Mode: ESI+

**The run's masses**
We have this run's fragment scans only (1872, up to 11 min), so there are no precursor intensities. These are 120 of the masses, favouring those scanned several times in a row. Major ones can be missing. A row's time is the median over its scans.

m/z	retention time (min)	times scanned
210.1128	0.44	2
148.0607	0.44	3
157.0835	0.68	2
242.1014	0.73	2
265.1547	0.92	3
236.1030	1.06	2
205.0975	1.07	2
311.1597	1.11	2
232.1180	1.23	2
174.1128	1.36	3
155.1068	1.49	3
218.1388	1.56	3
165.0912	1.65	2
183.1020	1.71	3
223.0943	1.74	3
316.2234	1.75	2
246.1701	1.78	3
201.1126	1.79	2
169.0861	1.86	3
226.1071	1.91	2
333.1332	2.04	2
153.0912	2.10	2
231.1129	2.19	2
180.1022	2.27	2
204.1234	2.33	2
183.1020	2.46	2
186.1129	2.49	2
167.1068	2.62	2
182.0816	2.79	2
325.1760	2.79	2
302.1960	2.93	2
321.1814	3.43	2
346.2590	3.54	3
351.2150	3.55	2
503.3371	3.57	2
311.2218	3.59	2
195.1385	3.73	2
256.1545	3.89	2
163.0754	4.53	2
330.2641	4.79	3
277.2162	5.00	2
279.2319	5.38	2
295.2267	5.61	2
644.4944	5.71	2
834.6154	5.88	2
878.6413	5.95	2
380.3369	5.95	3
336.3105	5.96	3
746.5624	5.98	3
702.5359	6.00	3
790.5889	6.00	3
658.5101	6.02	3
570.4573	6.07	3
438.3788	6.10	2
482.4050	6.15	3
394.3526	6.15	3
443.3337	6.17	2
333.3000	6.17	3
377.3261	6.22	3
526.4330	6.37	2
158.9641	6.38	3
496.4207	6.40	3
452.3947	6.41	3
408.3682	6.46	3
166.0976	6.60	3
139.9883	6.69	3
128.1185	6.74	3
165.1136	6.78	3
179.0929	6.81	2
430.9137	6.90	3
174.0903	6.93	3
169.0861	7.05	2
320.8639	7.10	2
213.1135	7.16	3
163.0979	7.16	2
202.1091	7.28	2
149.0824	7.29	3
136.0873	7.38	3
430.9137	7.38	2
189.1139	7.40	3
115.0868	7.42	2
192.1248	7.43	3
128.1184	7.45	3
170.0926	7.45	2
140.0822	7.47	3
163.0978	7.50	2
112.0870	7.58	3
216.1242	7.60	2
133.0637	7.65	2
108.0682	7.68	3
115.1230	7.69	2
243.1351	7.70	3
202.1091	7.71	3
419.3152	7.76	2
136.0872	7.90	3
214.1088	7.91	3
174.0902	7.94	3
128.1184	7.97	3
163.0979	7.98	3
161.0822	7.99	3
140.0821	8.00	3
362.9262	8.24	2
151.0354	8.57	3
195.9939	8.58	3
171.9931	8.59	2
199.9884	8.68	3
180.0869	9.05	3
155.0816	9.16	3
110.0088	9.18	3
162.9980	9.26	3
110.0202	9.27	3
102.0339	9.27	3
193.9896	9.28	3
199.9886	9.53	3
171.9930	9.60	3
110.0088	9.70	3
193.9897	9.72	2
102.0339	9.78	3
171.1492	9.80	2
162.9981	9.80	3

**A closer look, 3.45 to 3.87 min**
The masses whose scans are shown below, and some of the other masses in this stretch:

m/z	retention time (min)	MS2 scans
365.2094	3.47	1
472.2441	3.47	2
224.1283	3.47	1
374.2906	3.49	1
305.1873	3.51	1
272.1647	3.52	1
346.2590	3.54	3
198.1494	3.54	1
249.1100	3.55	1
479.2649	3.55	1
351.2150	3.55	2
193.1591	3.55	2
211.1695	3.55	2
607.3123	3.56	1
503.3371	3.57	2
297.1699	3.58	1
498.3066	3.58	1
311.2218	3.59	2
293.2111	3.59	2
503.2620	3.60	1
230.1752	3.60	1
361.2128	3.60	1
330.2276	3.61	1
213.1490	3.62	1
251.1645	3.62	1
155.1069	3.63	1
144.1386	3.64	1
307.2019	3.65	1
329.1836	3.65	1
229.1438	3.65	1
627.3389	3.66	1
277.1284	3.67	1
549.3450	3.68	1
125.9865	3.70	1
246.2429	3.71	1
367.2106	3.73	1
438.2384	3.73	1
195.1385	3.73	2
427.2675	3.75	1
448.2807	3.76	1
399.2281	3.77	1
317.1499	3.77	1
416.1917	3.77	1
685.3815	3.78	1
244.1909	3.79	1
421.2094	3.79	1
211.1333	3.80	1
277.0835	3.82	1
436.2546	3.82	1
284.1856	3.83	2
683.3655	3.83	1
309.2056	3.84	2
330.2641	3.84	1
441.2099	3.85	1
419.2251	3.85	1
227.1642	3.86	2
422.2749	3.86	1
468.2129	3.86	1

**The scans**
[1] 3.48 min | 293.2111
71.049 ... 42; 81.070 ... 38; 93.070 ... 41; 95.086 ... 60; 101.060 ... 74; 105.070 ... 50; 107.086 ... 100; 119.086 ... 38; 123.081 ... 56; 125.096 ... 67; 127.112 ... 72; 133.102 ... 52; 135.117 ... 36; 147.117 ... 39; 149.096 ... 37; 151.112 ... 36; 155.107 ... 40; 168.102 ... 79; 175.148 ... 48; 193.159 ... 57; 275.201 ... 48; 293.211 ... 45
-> C18H29O3+; most likely C18H28O3 as [M+H]+. No structure assigned.
Annotated peaks:
- 293.211 = C18H29O3+ precursor
- 275.201 = C18H27O2+ loss of H2O
- 193.159 = C13H21O+ loss of C5H8O2
- 175.148 = C13H19+ loss of C5H10O3
- 155.107 = C9H15O2+ loss of C9H14O
- 151.112 = C10H15O+ loss of C8H14O2
- 149.096 = C10H13O+ loss of C8H16O2
- 147.117 = C11H15+ loss of C7H14O3
- 135.117 = C10H15+ loss of C8H14O3
- 133.102 = C10H13+ loss of C8H16O3
- 127.112 = C8H15O+ loss of C10H14O2
- 125.096 = C8H13O+ loss of C10H16O2
- 123.081 = C8H11O+ loss of C10H18O2
- 119.086 = C9H11+ loss of C9H18O3
- 107.086 = C8H11+ loss of C10H18O3
- 105.070 = C8H9+ loss of C10H20O3
- 101.060 = C5H9O2+ loss of C13H20O
- 95.086 = C7H11+ loss of C11H18O3
- 93.070 = C7H9+
- 81.070 = C6H9+
- 71.049 = C4H7O+

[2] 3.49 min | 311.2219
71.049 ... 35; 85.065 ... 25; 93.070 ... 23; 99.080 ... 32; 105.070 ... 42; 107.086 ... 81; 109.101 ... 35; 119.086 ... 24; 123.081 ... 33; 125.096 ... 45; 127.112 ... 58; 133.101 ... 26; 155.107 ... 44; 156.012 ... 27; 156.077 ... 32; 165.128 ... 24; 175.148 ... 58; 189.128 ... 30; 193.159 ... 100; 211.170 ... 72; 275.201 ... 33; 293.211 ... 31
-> Composition C18H31O4+; not identified further.
Annotated peaks:
- 293.211 = C18H29O3+ loss of H2O
- 275.201 = C18H27O2+ loss of 2 H2O
- 211.170 = C13H23O2+ loss of C5H8O2
- 193.159 = C13H21O+ loss of C5H10O3
- 175.148 = C13H19+ loss of C5H12O4
- 165.128 = C11H17O+ loss of C7H14O3
- 155.107 = C9H15O2+ loss of C9H16O2
- 133.101 = C10H13+ loss of C8H18O4
- 127.112 = C8H15O+ loss of C10H16O3
- 125.096 = C8H13O+ loss of C10H18O3
- 123.081 = C8H11O+ loss of C10H20O3
- 119.086 = C9H11+ loss of C9H20O4
- 109.101 = C8H13+
- 107.086 = C8H11+
- 105.070 = C8H9+
- 99.080 = C6H11O+
- 93.070 = C7H9+
- 85.065 = C5H9O+
- 71.049 = C4H7O+

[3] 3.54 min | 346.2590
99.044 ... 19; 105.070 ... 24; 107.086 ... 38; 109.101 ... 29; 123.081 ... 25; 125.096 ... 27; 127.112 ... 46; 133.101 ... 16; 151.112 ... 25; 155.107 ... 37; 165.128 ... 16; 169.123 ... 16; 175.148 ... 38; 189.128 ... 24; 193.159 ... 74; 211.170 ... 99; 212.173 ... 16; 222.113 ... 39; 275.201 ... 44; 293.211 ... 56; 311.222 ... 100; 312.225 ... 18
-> C18H36NO5+; most likely C18H32O5 as [M+NH4]+. No structure assigned.
Annotated peaks:
- 311.222 = C18H31O4+ loss of H2O + NH3
- 293.211 = C18H29O3+ loss of 2 H2O + NH3
- 275.201 = C18H27O2+
- 211.170 = C13H23O2+ loss of C5H13NO3
- 189.128 = C13H17O+
- 175.148 = C13H19+
- 169.123 = C10H17O2+ loss of C8H19NO3
- 165.128 = C11H17O+
- 155.107 = C9H15O2+ loss of C9H21NO3
- 151.112 = C10H15O+
- 133.101 = C10H13+
- 127.112 = C8H15O+
- 125.096 = C8H13O+
- 123.081 = C8H11O+
- 109.101 = C8H13+
- 107.086 = C8H11+
- 105.070 = C8H9+
- 99.044 = C5H7O2+

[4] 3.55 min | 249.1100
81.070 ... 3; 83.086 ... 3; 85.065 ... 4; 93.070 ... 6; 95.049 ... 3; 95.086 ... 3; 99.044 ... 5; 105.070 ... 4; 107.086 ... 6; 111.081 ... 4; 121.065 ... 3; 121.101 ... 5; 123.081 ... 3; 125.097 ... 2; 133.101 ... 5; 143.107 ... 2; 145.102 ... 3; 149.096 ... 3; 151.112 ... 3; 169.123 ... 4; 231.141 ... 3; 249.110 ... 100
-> C12H18NaO4+; most likely C12H18O4 as [M+Na]+. No structure assigned. This scan alone may not settle the call.
Annotated peaks:
- 249.110 = C12H18NaO4+ precursor
- 169.123 = C10H17O2+ loss of C2HNaO2
- 151.112 = C10H15O+ loss of C2H3NaO3
- 149.096 = C10H13O+ loss of C2H5NaO3
- 145.102 = C11H13+
- 143.107 = C8H15O2+ loss of C4H3NaO2
- 133.101 = C10H13+ loss of C2H5NaO4
- 125.097 = C8H13O+ loss of C4H5NaO3
- 123.081 = C8H11O+ loss of C4H7NaO3
- 121.101 = C9H13+ loss of C3H5NaO4
- 121.065 = C8H9O+ loss of C4H9NaO3
- 111.081 = C7H11O+ loss of C5H7NaO3
- 107.086 = C8H11+ loss of C4H7NaO4
- 105.070 = C8H9+ loss of C4H9NaO4
- 99.044 = C5H7O2+ loss of C7H11NaO2
- 95.086 = C7H11+ loss of C5H7NaO4
- 95.049 = C6H7O+ loss of C6H11NaO3
- 93.070 = C7H9+ loss of C5H9NaO4
- 85.065 = C5H9O+ loss of C7H9NaO3
- 83.086 = C6H11+ loss of C6H7NaO4
- 81.070 = C6H9+ loss of C6H9NaO4

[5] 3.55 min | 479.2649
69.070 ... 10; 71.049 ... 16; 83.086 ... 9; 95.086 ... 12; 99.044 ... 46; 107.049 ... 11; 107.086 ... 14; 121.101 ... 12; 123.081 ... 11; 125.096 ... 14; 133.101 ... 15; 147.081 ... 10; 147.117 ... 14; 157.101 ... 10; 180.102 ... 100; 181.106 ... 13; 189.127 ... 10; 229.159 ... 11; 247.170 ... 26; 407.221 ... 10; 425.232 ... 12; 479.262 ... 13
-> Best ion formula, uncertain: C26H39O8+. This ion alone may not settle the call.
Annotated peaks:
- 479.262 = C26H39O8+ precursor
- 425.232 = C26H33O5+ loss of 3 H2O
- 247.170 = C16H23O2+
- 229.159 = C16H21O+
- 189.127 = C13H17O+
- 157.101 = C12H13+
- 147.117 = C11H15+
- 147.081 = C10H11O+
- 133.101 = C10H13+
- 125.096 = C8H13O+
- 123.081 = C8H11O+
- 121.101 = C9H13+
- 107.086 = C8H11+
- 107.049 = C7H7O+
- 99.044 = C5H7O2+
- 95.086 = C7H11+
- 83.086 = C6H11+
- 71.049 = C4H7O+
- 69.070 = C5H9+

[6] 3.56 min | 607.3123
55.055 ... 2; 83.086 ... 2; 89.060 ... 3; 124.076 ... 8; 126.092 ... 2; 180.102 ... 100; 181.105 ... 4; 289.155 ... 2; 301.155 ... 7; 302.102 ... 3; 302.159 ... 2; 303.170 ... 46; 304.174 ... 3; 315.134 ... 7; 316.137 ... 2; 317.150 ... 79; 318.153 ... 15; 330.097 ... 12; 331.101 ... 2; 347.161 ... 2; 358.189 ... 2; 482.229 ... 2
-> C33H43N4O7+; most likely C33H42N4O7 as [M+H]+. No structure assigned. Likely class: Tetrapyrroles and derivatives.
Annotated peaks:
- 330.097 = C17H16NO6+
- 317.150 = C17H21N2O4+
- 315.134 = C17H19N2O4+
- 303.170 = C17H23N2O3+
- 301.155 = C17H21N2O3+
- 180.102 = C10H14NO2+
- 124.076 = C7H10NO+

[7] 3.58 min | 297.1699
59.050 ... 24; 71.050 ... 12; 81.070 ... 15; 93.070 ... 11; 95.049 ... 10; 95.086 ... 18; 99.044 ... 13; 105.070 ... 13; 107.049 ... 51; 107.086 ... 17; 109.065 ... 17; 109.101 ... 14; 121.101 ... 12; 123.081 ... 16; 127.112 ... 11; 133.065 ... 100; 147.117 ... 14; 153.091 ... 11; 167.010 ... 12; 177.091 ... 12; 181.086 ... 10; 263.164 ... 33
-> C16H25O5+; most likely C16H24O5 as [M+H]+. No structure assigned.
Chance of each structure for C16H24O5 [M+H]+:
- 16% Talaperoxide A, CC(=O)OC1CCC23CC1OOC2(C)C(=O)CCC3(C)C
- 4% CCCC(=O)CCC(=O)OC1(C)CCC2CC1(C)OC2=O
- 80% not listed
Annotated peaks:
- 181.086 = C10H13O3+ loss of C6H12O2
- 177.091 = C11H13O2+ loss of C5H12O3
- 153.091 = C9H13O2+ loss of C7H12O3
- 147.117 = C11H15+ loss of C5H10O5
- 133.065 = C9H9O+ loss of C7H16O4
- 127.112 = C8H15O+ loss of C8H10O4
- 123.081 = C8H11O+ loss of C8H14O4
- 121.101 = C9H13+ loss of C7H12O5
- 109.101 = C8H13+ loss of C8H12O5
- 109.065 = C7H9O+ loss of C9H16O4
- 107.086 = C8H11+ loss of C8H14O5
- 107.049 = C7H7O+ loss of C9H18O4
- 105.070 = C8H9+ loss of C8H16O5
- 99.044 = C5H7O2+ loss of C11H18O3
- 95.086 = C7H11+
- 95.049 = C6H7O+
- 93.070 = C7H9+
- 81.070 = C6H9+
- 71.050 = C4H7O+
- 59.050 = C3H7O+

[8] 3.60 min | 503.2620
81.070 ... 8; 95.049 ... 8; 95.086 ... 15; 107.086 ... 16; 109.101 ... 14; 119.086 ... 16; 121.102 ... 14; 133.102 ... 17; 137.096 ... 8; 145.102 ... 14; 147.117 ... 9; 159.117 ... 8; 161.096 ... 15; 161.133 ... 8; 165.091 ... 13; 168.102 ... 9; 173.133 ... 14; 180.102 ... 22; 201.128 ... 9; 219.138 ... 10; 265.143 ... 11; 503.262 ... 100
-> Formula candidates: C23H39N2O10+, score 0.10. Small ions: 173.133 C13H17+, 161.133 C12H17+, 159.117 C12H15+, 147.117 C11H15+, 145.102 C11H13+, 137.096 C9H13O+, 133.102 C10H13+, 121.102 C9H13+, 119.086 C9H11+, 109.101 C8H13+, 107.086 C8H11+, 95.086 C7H11+, 95.049 C6H7O+, 81.070 C6H9+.

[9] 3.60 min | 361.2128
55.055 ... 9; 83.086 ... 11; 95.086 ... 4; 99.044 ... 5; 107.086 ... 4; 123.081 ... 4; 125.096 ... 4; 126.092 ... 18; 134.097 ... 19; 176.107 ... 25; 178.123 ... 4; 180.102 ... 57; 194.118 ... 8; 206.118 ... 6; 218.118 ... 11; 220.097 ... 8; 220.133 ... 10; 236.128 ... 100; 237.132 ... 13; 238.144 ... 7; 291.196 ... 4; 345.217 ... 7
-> Best ion formula, uncertain: C20H29N2O4+. This scan alone may not settle the call.
Annotated peaks:
- 238.144 = C13H20NO3+ loss of C7H9NO
- 236.128 = C13H18NO3+ loss of C7H11NO
- 220.133 = C13H18NO2+ loss of C7H11NO2
- 220.097 = C12H14NO3+ loss of C8H15NO
- 218.118 = C13H16NO2+ loss of C7H13NO2
- 206.118 = C12H16NO2+ loss of C8H13NO2
- 194.118 = C11H16NO2+ loss of C9H13NO2
- 180.102 = C10H14NO2+ loss of C10H15NO2
- 178.123 = C11H16NO+ loss of C9H13NO3
- 176.107 = C11H14NO+ loss of C9H15NO3
- 134.097 = C9H12N+
- 126.092 = C7H12NO+
- 107.086 = C8H11+
- 99.044 = C5H7O2+
- 95.086 = C7H11+
- 83.086 = C6H11+
- 55.055 = C4H7+

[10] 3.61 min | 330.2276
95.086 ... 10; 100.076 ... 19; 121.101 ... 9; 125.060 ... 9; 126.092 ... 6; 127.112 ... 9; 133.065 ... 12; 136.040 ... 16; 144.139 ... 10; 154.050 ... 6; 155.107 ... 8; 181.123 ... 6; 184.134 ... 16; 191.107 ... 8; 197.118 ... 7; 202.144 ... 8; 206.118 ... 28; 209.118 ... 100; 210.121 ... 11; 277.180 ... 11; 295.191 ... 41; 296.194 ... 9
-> C17H32NO5+; most likely C17H28O5 as [M+NH4]+. No structure assigned. Some main peaks are unassigned, so the spectrum may be mixed.

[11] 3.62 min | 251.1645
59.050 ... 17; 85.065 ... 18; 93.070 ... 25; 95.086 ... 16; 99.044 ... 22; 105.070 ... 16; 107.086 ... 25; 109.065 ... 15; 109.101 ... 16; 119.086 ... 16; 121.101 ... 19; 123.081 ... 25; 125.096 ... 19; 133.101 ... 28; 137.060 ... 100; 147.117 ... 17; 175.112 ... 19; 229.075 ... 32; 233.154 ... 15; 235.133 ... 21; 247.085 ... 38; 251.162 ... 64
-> Mass differences fit H2O to 233.154. Small ions: 147.117 C11H15+, 137.060 C8H9O2+, 133.101 C10H13+, 125.096 C8H13O+, 123.081 C8H11O+, 121.101 C9H13+, 119.086 C9H11+, 109.101 C8H13+, 109.065 C7H9O+, 107.086 C8H11+, 105.070 C8H9+, 99.044 C5H7O2+, 95.086 C7H11+, 93.070 C7H9+, 85.065 C5H9O+, 59.050 C3H7O+.

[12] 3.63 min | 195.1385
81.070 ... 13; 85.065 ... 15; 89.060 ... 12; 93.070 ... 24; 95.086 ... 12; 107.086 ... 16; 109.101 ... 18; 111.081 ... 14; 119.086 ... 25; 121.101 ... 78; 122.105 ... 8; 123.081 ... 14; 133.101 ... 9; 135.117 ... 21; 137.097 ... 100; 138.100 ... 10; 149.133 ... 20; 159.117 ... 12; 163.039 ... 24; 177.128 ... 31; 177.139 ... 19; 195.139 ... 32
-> C12H19O2+; most likely C12H18O2 as [M+H]+. No structure assigned.
Annotated peaks:
- 195.139 = C12H19O2+ precursor
- 177.128 = C12H17O+ loss of H2O
- 159.117 = C12H15+ loss of 2 H2O
- 149.133 = C11H17+ loss of CH2O2
- 137.097 = C9H13O+ loss of C3H6O
- 135.117 = C10H15+ loss of C2H4O2
- 133.101 = C10H13+ loss of C2H6O2
- 123.081 = C8H11O+ loss of C4H8O
- 121.101 = C9H13+ loss of C3H6O2
- 119.086 = C9H11+ loss of C3H8O2
- 111.081 = C7H11O+ loss of C5H8O
- 109.101 = C8H13+ loss of C4H6O2
- 107.086 = C8H11+ loss of C4H8O2
- 95.086 = C7H11+ loss of C5H8O2
- 93.070 = C7H9+ loss of C5H10O2
- 85.065 = C5H9O+ loss of C7H10O
- 81.070 = C6H9+ loss of C6H10O2

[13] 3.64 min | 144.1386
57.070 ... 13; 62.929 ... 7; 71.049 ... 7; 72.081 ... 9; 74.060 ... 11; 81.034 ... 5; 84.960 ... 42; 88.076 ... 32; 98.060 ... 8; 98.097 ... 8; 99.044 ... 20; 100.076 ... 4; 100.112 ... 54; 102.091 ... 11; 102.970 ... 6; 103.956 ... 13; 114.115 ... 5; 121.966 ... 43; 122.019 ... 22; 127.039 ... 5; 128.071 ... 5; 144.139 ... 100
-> C8H18NO+; most likely C8H17NO as [M+H]+. No structure assigned.

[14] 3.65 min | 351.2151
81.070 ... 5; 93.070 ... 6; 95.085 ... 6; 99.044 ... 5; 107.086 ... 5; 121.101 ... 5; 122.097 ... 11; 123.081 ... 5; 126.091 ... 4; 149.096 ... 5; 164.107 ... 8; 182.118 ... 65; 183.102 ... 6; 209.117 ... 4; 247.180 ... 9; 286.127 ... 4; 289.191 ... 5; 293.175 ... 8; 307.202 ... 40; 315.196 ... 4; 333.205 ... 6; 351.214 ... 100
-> Appears at about the same time as scan 3, and together they fit one molecule, C18H32O5, as [M+NH4]+ there and [M+Na]+ here. Without that clue: Small ions: 164.107 C10H14NO+, 149.096 C10H13O+, 126.091 C7H12NO+, 123.081 C8H11O+, 122.097 C8H12N+, 121.101 C9H13+, 107.086 C8H11+, 99.044 C5H7O2+, 95.085 C7H11+, 93.070 C7H9+, 81.070 C6H9+.

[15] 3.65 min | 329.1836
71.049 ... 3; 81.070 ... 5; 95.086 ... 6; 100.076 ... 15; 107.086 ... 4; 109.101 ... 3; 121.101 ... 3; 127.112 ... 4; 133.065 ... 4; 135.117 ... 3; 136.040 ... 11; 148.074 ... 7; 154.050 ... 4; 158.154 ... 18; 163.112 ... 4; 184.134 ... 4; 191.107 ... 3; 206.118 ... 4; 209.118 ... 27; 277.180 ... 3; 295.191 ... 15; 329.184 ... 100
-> Best ion formula, uncertain: C17H26N2NaO3+. This scan alone may not settle the call.
Annotated peaks:
- 329.184 = C17H26N2NaO3+ precursor
- 277.180 = C17H25O3+ loss of HN2Na
- 209.118 = C12H17O3+ loss of C5H9N2Na
- 206.118 = C12H16NO2+ loss of C5H10NNaO
- 191.107 = C12H15O2+ loss of C5H11N2NaO
- 184.134 = C10H18NO2+ loss of C7H8NNaO
- 163.112 = C11H15O+ loss of C6H11N2NaO2
- 158.154 = C9H20NO+ loss of C8H6NNaO2
- 154.050 = C7H8NO3+ loss of C10H18NNa
- 148.074 = C7H11NNaO+ loss of C10H15NO2
- 136.040 = C7H6NO2+ loss of C10H20NNaO
- 135.117 = C10H15+ loss of C7H11N2NaO3
- 133.065 = C9H9O+ loss of C8H17N2NaO2
- 127.112 = C8H15O+
- 121.101 = C9H13+
- 109.101 = C8H13+
- 107.086 = C8H11+
- 100.076 = C5H10NO+
- 95.086 = C7H11+
- 81.070 = C6H9+
- 71.049 = C4H7O+

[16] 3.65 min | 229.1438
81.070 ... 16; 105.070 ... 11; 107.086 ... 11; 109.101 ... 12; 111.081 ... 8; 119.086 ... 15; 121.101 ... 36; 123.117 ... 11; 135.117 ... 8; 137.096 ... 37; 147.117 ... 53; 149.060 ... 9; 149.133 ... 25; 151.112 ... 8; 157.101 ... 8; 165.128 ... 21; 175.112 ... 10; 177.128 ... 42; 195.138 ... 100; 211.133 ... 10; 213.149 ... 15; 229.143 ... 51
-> Composition C12H21O4+; not identified further.
Annotated peaks:
- 229.143 = C12H21O4+ precursor
- 211.133 = C12H19O3+ loss of H2O
- 175.112 = C12H15O+ loss of 3 H2O
- 165.128 = C11H17O+ loss of CH2O2 + H2O
- 157.101 = C12H13+
- 151.112 = C10H15O+ loss of C2H6O3
- 149.133 = C11H17+ loss of CH4O4
- 149.060 = C9H9O2+
- 147.117 = C11H15+
- 137.096 = C9H13O+ loss of C3H8O3
- 135.117 = C10H15+ loss of C2H6O4
- 123.117 = C9H15+ loss of C3H6O4
- 121.101 = C9H13+ loss of C3H8O4
- 119.086 = C9H11+
- 111.081 = C7H11O+ loss of C5H10O3
- 109.101 = C8H13+ loss of C4H8O4
- 107.086 = C8H11+ loss of C4H10O4
- 105.070 = C8H9+
- 81.070 = C6H9+ loss of C6H12O4

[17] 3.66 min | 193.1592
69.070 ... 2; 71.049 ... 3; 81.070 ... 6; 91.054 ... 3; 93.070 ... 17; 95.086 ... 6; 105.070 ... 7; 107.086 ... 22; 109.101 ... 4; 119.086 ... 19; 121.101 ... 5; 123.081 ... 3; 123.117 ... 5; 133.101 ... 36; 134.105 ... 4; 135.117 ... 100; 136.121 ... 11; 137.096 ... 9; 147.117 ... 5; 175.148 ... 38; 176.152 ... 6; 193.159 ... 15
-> Composition C13H21O+; not identified further.
Annotated peaks:
- 193.159 = C13H21O+ precursor
- 175.148 = C13H19+ loss of H2O
- 147.117 = C11H15+ loss of C2H6O
- 137.096 = C9H13O+ loss of C4H8
- 135.117 = C10H15+ loss of C3H6O
- 133.101 = C10H13+ loss of C3H8O
- 123.117 = C9H15+ loss of C4H6O
- 121.101 = C9H13+ loss of C4H8O
- 119.086 = C9H11+ loss of C4H10O
- 107.086 = C8H11+ loss of C5H10O
- 105.070 = C8H9+ loss of C5H12O
- 95.086 = C7H11+ loss of C6H10O
- 93.070 = C7H9+ loss of C6H12O
- 81.070 = C6H9+ loss of C7H12O

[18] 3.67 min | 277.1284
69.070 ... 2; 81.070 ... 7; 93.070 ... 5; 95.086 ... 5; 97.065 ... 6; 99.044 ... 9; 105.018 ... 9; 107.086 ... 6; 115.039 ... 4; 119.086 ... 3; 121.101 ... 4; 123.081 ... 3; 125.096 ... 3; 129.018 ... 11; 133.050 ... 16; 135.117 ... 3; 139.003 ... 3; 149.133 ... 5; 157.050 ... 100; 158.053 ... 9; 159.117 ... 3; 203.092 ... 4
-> Likely Triethyl citrate, CCOC(=O)CC(O)(CC(=O)OCC)C(=O)OCC or a close isomer (C12H20O7, [M+H]+).
Chance of each structure for C12H20O7 [M+H]+:
- 36% Triethyl citrate, CCOC(=O)CC(O)(CC(=O)OCC)C(=O)OCC
- 64% not listed
Annotated peaks:
- 157.050 = C7H9O4+ loss of C5H12O3
- 133.050 = C5H9O4+ loss of C7H12O3
- 129.018 = C5H5O4+ loss of C7H16O3
- 121.101 = C9H13+ loss of C3H8O7
- 115.039 = C5H7O3+ loss of C7H14O4
- 107.086 = C8H11+ loss of C4H10O7
- 105.018 = C3H5O4+ loss of C9H16O3
- 99.044 = C5H7O2+ loss of C7H14O5
- 97.065 = C6H9O+ loss of C6H12O6
- 95.086 = C7H11+ loss of C5H10O7
- 93.070 = C7H9+ loss of C5H12O7
- 81.070 = C6H9+ loss of C6H12O7

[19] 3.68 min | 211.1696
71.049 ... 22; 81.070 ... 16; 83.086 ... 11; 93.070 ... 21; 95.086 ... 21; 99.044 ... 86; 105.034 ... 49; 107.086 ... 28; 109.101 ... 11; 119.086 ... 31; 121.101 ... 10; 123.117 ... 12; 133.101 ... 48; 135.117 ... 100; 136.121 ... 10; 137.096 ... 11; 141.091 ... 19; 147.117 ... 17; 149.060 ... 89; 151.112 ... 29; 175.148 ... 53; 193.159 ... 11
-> C13H23O2+; most likely C13H22O2 as [M+H]+. No structure assigned.
Annotated peaks:
- 193.159 = C13H21O+ loss of H2O
- 175.148 = C13H19+ loss of 2 H2O
- 151.112 = C10H15O+ loss of C3H8O
- 147.117 = C11H15+
- 141.091 = C8H13O2+ loss of C5H10
- 137.096 = C9H13O+ loss of C4H10O
- 135.117 = C10H15+ loss of C3H8O2
- 133.101 = C10H13+
- 123.117 = C9H15+ loss of C4H8O2
- 121.101 = C9H13+ loss of C4H10O2
- 109.101 = C8H13+ loss of C5H10O2
- 107.086 = C8H11+ loss of C5H12O2
- 99.044 = C5H7O2+ loss of C8H16
- 95.086 = C7H11+ loss of C6H12O2
- 93.070 = C7H9+ loss of C6H14O2
- 83.086 = C6H11+ loss of C7H12O2
- 81.070 = C6H9+ loss of C7H14O2
- 71.049 = C4H7O+ loss of C9H16O

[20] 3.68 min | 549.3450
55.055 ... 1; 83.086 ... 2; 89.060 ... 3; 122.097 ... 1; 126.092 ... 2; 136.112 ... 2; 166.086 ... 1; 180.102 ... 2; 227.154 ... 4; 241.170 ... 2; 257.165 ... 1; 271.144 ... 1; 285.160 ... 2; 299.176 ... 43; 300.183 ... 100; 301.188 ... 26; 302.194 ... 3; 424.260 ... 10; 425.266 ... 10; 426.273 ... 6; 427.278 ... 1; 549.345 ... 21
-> C32H45N4O4+; most likely C32H44N4O4 as [M+H]+. No structure assigned. Likely class: Tetrapyrroles and derivatives. This scan alone may not settle the call.
Annotated peaks:
- 549.345 = C32H45N4O4+ precursor
- 425.266 = C25H35N3O3+•
- 424.260 = C25H34N3O3+ loss of C7H11NO
- 300.183 = C18H24N2O2+•
- 299.176 = C18H23N2O2+

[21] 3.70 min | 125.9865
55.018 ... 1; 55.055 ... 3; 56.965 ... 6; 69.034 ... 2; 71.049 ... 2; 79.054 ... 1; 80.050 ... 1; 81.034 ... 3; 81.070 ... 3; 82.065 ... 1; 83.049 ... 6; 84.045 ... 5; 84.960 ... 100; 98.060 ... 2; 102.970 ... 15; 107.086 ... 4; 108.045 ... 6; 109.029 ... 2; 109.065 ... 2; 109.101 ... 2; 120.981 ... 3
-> Likely calcium adduct ion: CaC3H4NO2+.

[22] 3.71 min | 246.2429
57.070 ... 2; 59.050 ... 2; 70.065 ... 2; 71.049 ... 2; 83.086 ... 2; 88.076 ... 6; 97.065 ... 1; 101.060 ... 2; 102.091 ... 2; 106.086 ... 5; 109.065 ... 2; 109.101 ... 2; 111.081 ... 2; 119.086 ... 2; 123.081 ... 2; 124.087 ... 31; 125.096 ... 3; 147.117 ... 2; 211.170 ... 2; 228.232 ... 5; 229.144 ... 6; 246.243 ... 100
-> Best ion formula, uncertain: C14H32NO2+. This scan alone may not settle the call.

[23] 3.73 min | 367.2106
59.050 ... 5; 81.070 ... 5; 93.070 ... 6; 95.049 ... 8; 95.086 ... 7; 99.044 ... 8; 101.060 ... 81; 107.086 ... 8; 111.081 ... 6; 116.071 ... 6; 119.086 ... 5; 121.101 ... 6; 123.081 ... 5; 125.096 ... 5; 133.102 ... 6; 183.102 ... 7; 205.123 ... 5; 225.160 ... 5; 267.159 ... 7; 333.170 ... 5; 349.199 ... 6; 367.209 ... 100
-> Formula candidates: C20H31O6+, score 0.64. If C20H31O6+: fragments: 333.170 C19H25O5+, 267.159 C15H23O4+, 205.123 C13H17O2+, 183.102 C10H15O3+, 133.102 C10H13+, 125.096 C8H13O+, 123.081 C8H11O+, 121.101 C9H13+, 119.086 C9H11+, 111.081 C7H11O+, 107.086 C8H11+, 101.060 C5H9O2+, 99.044 C5H7O2+, 95.086 C7H11+, 95.049 C6H7O+, 93.070 C7H9+, 81.070 C6H9+, 59.050 C3H7O+.

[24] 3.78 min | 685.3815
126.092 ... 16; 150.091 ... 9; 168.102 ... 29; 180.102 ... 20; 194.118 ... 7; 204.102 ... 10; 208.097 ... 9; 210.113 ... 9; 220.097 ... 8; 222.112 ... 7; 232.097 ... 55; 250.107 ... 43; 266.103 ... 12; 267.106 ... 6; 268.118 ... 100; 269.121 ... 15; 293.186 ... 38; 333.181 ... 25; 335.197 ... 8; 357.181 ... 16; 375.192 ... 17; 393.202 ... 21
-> Formula candidates: C36H53N4O9+, score 0.14. Small ions: 150.091 C9H12NO+, 126.092 C7H12NO+.

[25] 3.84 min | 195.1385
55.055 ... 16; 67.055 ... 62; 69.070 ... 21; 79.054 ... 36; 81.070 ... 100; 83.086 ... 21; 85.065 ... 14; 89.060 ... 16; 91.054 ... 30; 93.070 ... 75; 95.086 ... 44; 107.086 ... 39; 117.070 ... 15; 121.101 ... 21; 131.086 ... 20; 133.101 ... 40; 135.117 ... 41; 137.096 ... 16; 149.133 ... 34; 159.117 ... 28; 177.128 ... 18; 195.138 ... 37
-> Composition C12H19O2+; not identified further.
Annotated peaks:
- 195.138 = C12H19O2+ precursor
- 177.128 = C12H17O+ loss of H2O
- 159.117 = C12H15+ loss of 2 H2O
- 149.133 = C11H17+ loss of CH2O2
- 137.096 = C9H13O+ loss of C3H6O
- 135.117 = C10H15+ loss of C2H4O2
- 133.101 = C10H13+ loss of C2H6O2
- 131.086 = C10H11+
- 121.101 = C9H13+ loss of C3H6O2
- 117.070 = C9H9+
- 107.086 = C8H11+ loss of C4H8O2
- 95.086 = C7H11+ loss of C5H8O2
- 93.070 = C7H9+ loss of C5H10O2
- 91.054 = C7H7+ loss of C5H12O2
- 85.065 = C5H9O+ loss of C7H10O
- 83.086 = C6H11+ loss of C6H8O2
- 81.070 = C6H9+ loss of C6H10O2
- 79.054 = C6H7+ loss of C6H12O2
- 69.070 = C5H9+ loss of C7H10O2
- 67.055 = C5H7+ loss of C7H12O2
- 55.055 = C4H7+ loss of C8H12O2

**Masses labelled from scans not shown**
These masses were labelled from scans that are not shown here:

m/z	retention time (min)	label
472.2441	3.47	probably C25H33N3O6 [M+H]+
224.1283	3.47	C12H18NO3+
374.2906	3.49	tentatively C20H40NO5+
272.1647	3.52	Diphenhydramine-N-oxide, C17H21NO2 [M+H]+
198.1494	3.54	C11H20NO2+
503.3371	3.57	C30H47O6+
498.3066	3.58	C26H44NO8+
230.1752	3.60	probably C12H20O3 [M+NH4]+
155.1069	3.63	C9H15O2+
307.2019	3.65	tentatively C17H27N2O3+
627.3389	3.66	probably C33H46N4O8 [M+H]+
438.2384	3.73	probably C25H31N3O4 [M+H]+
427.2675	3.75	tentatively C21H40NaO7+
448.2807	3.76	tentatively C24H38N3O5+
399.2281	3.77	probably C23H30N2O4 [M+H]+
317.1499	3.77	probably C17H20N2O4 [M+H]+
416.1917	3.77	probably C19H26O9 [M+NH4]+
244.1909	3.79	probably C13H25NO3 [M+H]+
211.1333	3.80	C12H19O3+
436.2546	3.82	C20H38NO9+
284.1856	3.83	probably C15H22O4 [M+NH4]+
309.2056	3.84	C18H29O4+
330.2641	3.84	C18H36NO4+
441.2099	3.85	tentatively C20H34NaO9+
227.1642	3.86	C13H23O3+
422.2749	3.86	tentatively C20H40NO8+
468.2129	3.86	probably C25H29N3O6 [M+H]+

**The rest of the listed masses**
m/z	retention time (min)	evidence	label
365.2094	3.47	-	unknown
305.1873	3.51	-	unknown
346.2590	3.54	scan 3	probably C18H32O5 [M+NH4]+
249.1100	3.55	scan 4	probably C12H18O4 [M+Na]+
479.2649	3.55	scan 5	tentatively C26H39O8+
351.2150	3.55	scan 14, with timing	probably [M+Na]+ of the molecule that gives 346.2590 (C18H32O5)
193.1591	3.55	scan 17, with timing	probably [M+H-H2O]+ of the molecule that gives 211.1695 (C13H22O2)
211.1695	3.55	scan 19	probably C13H22O2 [M+H]+
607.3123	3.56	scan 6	probably C33H42N4O7 [M+H]+
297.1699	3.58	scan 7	probably C16H24O5 [M+H]+
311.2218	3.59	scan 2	C18H31O4+
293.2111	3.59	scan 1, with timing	probably [M+H-2H2O]+ of the molecule that gives 346.2590 (C18H32O5)
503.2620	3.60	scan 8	unknown
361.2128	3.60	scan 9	tentatively C20H29N2O4+
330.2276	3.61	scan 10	probably C17H28O5 [M+NH4]+ (the spectrum may be mixed)
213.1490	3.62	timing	probably [M+H]+ of the molecule that gives 230.1752 (C12H20O3)
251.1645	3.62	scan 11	unknown
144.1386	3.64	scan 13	probably C8H17NO [M+H]+
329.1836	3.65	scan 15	tentatively C17H26N2NaO3+
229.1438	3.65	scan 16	C12H21O4+
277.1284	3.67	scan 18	likely Triethyl citrate or an isomer, C12H20O7 [M+H]+, usually a lab contaminant
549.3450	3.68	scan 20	probably C32H44N4O4 [M+H]+
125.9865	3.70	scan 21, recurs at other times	probably a calcium adduct ion (perhaps background, or a peak's tail)
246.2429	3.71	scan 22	tentatively C14H32NO2+
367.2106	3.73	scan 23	unknown
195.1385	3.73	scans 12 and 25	probably C12H18O2 [M+H]+
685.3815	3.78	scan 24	unknown
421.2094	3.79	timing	probably [M+Na]+ of the molecule that gives 399.2281 (C23H30N2O4)
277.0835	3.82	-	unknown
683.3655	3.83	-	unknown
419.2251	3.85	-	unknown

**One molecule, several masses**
- At 3.54 min, 3 masses probably come from one molecule, C18H32O5: 346.2590 [M+NH4]+, 351.2150 [M+Na]+ and 293.2111 [M+H-2H2O]+.
- At 3.55 min, 2 masses probably come from one molecule, C13H22O2: 211.1695 [M+H]+ and 193.1591 [M+H-H2O]+.
- At 3.60 min, 2 masses probably come from one molecule, C12H20O3: 230.1752 [M+NH4]+ and 213.1490 [M+H]+.
- At 3.77 min, 2 masses probably come from one molecule, C23H30N2O4: 399.2281 [M+H]+ and 421.2094 [M+Na]+.